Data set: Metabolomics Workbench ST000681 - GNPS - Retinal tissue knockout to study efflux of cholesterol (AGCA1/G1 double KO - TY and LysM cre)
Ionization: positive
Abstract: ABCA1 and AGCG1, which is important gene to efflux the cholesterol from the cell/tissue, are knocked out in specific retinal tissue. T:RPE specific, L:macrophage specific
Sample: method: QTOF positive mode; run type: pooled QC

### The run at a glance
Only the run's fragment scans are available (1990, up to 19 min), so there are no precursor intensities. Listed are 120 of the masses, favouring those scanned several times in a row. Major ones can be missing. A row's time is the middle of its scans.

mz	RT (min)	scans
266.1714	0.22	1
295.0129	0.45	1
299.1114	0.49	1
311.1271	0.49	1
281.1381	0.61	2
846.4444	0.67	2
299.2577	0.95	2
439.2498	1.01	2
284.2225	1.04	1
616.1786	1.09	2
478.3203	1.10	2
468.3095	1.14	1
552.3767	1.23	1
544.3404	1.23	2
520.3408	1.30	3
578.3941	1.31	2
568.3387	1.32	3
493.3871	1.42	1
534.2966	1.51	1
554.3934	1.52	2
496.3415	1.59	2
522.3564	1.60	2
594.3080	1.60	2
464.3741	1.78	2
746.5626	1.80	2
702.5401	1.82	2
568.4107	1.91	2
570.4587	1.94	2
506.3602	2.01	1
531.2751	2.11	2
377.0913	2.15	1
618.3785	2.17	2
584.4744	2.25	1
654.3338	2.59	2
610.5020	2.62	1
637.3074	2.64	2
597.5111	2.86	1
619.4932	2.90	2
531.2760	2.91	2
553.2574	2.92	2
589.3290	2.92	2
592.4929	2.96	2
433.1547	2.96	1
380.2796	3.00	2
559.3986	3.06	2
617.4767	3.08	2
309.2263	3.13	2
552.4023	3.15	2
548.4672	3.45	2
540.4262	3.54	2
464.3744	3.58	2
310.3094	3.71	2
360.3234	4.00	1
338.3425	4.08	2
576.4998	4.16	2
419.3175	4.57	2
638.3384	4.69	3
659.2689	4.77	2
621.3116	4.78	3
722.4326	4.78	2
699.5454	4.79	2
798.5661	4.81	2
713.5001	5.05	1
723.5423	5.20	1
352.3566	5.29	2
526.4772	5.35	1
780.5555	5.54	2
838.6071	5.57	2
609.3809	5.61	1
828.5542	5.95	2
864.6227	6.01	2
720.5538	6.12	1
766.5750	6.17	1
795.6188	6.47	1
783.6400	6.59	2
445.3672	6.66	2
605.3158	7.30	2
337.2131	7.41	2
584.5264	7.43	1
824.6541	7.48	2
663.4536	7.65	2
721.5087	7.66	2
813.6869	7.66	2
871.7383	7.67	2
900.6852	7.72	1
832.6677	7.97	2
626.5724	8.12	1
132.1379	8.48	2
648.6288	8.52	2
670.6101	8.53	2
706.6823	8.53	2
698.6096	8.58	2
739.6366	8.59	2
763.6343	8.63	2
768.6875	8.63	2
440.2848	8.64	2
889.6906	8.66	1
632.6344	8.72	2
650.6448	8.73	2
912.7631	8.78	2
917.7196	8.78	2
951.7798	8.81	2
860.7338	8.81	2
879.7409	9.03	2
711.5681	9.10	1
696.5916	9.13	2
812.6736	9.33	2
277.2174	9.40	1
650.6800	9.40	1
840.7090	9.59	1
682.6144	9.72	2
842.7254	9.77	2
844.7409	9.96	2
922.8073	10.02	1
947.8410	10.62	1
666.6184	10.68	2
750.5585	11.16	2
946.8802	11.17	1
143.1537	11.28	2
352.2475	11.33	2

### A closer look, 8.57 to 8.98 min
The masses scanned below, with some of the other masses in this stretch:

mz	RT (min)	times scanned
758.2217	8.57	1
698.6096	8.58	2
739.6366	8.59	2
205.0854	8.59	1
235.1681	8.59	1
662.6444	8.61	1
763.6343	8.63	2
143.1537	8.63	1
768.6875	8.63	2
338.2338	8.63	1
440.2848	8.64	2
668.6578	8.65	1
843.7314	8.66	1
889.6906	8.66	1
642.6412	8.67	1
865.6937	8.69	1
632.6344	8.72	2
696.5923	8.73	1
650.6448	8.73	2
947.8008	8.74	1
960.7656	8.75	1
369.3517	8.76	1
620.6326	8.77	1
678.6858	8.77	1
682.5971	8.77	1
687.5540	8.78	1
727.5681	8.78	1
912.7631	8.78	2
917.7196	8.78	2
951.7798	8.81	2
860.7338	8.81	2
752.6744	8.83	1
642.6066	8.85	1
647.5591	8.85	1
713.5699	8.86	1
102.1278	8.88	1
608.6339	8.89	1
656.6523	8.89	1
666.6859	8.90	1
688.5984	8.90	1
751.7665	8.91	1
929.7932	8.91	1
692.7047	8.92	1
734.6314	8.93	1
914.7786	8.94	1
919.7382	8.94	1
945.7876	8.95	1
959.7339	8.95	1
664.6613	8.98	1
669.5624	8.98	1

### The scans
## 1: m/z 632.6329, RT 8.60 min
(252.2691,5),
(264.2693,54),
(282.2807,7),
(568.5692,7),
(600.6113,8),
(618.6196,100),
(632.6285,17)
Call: Ion formula probably C42H82NO2+. (p = 0.71).
Peak assignments:
252.2691 C17H34N+
264.2693 C18H34N+
618.6196 C41H80NO2+
632.6285 C42H82NO2+ precursor

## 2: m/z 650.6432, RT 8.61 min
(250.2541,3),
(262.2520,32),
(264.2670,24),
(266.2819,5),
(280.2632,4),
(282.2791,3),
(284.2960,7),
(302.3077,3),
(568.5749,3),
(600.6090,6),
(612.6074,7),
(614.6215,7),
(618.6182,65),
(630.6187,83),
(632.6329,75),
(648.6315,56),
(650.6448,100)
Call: Ion formula probably C42H84NO3+. (p = 0.80).
Peak assignments:
262.2520 C18H32N+
264.2670 C18H34N+
280.2632 C18H34NO+
282.2791 C18H36NO+
284.2960 C18H38NO+
600.6090 C41H78NO+
614.6215 C42H80NO+
618.6182 C41H80NO2+
632.6329 C42H82NO2+
650.6448 C42H84NO3+ precursor

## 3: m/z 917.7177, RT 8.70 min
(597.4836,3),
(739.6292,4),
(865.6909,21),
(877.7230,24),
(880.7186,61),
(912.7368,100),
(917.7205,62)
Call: Ion formula probably C57H98NaO7+. Another ion of the same compound would help confirm this. (p = 0.65).
Peak assignments:
880.7186 C56H96O7+•
917.7205 C57H98NaO7+ precursor

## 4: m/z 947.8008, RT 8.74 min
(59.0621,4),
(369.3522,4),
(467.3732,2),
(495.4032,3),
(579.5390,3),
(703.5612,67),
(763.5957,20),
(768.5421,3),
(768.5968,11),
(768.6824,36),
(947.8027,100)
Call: Ion formula probably C57H107N2O8+. Another ion of the same compound would help confirm this. (p = 0.64).
Peak assignments:
369.3522 C27H45+
703.5612 C42H75N2O6+
763.5957 C45H81NO8+•
947.8027 C57H107N2O8+ precursor

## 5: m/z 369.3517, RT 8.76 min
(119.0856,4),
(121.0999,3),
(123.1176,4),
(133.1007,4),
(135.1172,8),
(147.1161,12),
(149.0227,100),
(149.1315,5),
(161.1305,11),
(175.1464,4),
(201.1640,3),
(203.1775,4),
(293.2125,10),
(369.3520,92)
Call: Ion formula C27H45+; adduct and structure open. This scan alone may not settle the call. Much of the strong signal is not assigned to this ion.

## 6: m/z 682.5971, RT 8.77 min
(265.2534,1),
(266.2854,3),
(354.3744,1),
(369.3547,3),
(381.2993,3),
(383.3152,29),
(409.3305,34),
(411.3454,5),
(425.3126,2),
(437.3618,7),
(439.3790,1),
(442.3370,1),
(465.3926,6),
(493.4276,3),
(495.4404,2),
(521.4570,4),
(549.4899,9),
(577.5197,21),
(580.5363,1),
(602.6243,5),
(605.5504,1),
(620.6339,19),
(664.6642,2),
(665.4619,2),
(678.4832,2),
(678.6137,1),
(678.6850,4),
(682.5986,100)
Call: Ion formula C41H80NO6+; adduct and structure open. (p = 0.99).
Peak assignments:
266.2854 C18H36N+
381.2993 C23H41O4+
383.3152 C23H43O4+
409.3305 C25H45O4+
411.3454 C25H47O4+
437.3618 C27H49O4+
439.3790 C27H51O4+
465.3926 C29H53O4+
495.4404 C31H59O4+
521.4570 C33H61O4+
577.5197 C37H69O4+
605.5504 C39H73O4+
682.5986 C41H80NO6+ precursor

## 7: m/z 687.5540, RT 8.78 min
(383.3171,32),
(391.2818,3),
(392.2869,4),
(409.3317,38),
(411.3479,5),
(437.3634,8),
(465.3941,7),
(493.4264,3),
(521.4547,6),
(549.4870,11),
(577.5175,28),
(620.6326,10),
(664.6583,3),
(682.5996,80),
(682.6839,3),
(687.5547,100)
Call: Ion formula C41H76NaO6+; adduct and structure open. (p = 0.92).
Peak assignments:
383.3171 C23H43O4+
409.3317 C25H45O4+
411.3479 C25H47O4+
437.3634 C27H49O4+
465.3941 C29H53O4+
687.5547 C41H76NaO6+ precursor

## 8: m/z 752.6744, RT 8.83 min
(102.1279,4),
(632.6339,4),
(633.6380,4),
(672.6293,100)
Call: Ranked ion formulas (unconfirmed): C46H90NO6+ 0.46. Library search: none.

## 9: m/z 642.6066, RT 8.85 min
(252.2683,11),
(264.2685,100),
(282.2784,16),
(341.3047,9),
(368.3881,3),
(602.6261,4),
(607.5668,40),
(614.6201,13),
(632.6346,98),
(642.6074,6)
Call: Ion formula C39H80NO5+; adduct and structure open. (p = 1.00).
Peak assignments:
252.2683 C17H34N+
264.2685 C18H34N+
282.2784 C18H36NO+
341.3047 C21H41O3+
607.5668 C39H75O4+
642.6074 C39H80NO5+ precursor

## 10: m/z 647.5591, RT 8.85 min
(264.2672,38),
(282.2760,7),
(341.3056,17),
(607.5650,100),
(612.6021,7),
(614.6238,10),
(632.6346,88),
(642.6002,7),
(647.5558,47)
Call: Ion formula C39H76NaO5+; adduct and structure open. This scan alone may not settle the call.

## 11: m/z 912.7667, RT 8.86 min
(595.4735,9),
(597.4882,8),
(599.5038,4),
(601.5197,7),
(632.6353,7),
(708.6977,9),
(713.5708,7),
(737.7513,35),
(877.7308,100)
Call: Ion formula probably C57H102NO7+.
Peak assignments:
595.4735 C39H63O4+
597.4882 C39H65O4+
599.5038 C39H67O4+
601.5197 C39H69O4+
632.6353 C42H82NO2+
713.5708 C45H77O6+
737.7513 C52H97O+
877.7308 C57H97O6+

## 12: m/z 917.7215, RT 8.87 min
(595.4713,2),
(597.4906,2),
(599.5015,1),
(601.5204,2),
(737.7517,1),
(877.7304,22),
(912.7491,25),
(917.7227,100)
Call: Ion formula C57H98NaO7+; adduct and structure open. Another ion of the same compound would help confirm this.

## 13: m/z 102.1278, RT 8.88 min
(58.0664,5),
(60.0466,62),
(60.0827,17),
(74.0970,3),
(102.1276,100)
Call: Ion formula probably C6H16N+.

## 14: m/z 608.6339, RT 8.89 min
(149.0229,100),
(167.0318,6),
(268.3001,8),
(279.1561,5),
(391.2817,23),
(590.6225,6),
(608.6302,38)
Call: Ion formula C40H82NO2+; adduct and structure open. This scan alone may not settle the call. Much of the strong signal is not assigned to this ion.

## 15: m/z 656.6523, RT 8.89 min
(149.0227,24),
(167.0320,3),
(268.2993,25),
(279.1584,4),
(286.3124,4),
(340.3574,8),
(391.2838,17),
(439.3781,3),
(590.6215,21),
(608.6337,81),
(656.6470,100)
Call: Ranked ion formulas (unconfirmed): C41H86NO4+ 0.16. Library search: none.

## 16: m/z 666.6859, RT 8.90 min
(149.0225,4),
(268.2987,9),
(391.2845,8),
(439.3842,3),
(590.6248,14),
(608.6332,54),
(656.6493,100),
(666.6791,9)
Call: Reads as inorganic or metal-containing ion. (p = 0.80)

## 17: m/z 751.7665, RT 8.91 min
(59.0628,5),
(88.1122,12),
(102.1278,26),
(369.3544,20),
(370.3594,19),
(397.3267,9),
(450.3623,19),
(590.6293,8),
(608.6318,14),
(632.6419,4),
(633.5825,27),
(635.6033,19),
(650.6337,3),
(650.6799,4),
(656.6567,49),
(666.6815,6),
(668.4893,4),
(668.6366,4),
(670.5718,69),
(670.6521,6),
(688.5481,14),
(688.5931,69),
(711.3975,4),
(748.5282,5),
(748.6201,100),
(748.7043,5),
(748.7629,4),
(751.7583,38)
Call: Small ions: 102.1278 C6H16N+, 88.1122 C5H14N+. No formula scored well. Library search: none.

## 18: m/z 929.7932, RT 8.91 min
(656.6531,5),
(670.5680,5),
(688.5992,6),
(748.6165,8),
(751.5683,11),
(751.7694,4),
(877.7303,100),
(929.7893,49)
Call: Ion formula probably C57H105N2O7+. Another ion of the same compound would help confirm this. Much of the strong signal is not assigned to this ion.

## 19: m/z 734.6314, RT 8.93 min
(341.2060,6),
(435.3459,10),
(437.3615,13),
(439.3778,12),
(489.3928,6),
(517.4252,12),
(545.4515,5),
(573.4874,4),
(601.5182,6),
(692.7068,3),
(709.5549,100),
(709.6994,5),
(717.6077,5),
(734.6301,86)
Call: Ion formula C45H84NO6+; adduct and structure open.

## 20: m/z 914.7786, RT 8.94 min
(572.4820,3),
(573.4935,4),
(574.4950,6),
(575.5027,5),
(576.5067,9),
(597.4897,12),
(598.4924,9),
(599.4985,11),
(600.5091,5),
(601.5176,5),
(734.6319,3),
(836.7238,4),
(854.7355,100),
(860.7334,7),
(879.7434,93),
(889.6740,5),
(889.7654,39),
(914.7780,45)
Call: Ion C57H104NO7+, likely [M+NH4]+ of C57H100O7; structure open. This scan alone may not settle the call. (p = 0.74).
Peak assignments:
575.5027 C37H67O4+
597.4897 C39H65O4+
601.5176 C39H69O4+
854.7355 C55H98O6+•
860.7334 C53H98NO7+
879.7434 C57H99O6+
914.7780 C57H104NO7+ precursor

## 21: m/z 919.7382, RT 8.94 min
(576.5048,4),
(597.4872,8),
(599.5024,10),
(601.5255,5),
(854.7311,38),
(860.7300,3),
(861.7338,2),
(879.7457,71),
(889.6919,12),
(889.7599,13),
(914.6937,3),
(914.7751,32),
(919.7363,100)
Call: Elutes with scan 20, and together they fit one molecule, C57H100O7, as [M+NH4]+ there and [M+Na]+ here. That would make the ion C57H100NaO7+.
Peak assignments:
879.7457 C57H99O6+
889.6919 C55H94NaO7+
919.7363 C57H100NaO7+ precursor

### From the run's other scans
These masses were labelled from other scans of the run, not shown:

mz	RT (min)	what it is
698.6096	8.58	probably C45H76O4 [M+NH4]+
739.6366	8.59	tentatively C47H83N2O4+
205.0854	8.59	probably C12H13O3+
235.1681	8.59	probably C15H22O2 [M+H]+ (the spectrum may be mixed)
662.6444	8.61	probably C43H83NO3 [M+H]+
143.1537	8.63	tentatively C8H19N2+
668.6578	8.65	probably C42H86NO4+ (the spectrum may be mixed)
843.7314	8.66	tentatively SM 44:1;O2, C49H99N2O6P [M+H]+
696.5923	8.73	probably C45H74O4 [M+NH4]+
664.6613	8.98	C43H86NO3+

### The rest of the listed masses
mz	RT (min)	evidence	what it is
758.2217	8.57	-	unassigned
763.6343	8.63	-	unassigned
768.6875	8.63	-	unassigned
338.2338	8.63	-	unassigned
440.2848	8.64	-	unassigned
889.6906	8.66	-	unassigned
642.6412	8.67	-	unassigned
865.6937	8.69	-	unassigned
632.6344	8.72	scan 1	tentatively C42H82NO2+
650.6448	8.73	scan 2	tentatively C42H84NO3+
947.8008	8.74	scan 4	tentatively C57H107N2O8+
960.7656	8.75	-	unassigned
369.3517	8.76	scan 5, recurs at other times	probably C27H45+ (the spectrum may be mixed) (perhaps background, or a peak's tail)
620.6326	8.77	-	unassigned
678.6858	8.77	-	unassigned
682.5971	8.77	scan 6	C41H80NO6+
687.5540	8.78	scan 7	C41H76NaO6+
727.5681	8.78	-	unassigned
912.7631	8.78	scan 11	tentatively C57H102NO7+
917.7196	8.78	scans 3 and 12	tentatively C57H98NaO7+
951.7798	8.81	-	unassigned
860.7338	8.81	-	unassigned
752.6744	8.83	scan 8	unassigned
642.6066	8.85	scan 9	C39H80NO5+
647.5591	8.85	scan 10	probably C39H76NaO5+
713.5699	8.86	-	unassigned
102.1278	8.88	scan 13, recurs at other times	tentatively C6H16N+ (perhaps background, or a peak's tail)
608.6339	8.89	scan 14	probably C40H82NO2+ (the spectrum may be mixed)
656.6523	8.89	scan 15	unassigned
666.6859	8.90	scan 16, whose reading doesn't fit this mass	unassigned
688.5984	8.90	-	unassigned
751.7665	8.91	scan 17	unassigned
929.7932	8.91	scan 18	tentatively C57H105N2O7+ (the spectrum may be mixed)
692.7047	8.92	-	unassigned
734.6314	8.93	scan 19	probably C45H84NO6+
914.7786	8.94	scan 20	probably C57H100O7 [M+NH4]+
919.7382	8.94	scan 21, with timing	probably [M+Na]+ of the molecule that gives 914.7786 (C57H100O7)
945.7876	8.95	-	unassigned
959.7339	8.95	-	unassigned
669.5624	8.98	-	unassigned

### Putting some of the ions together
- At 8.94 min, 2 masses probably come from one molecule, C57H100O7: 914.7786 [M+NH4]+ and 919.7382 [M+Na]+.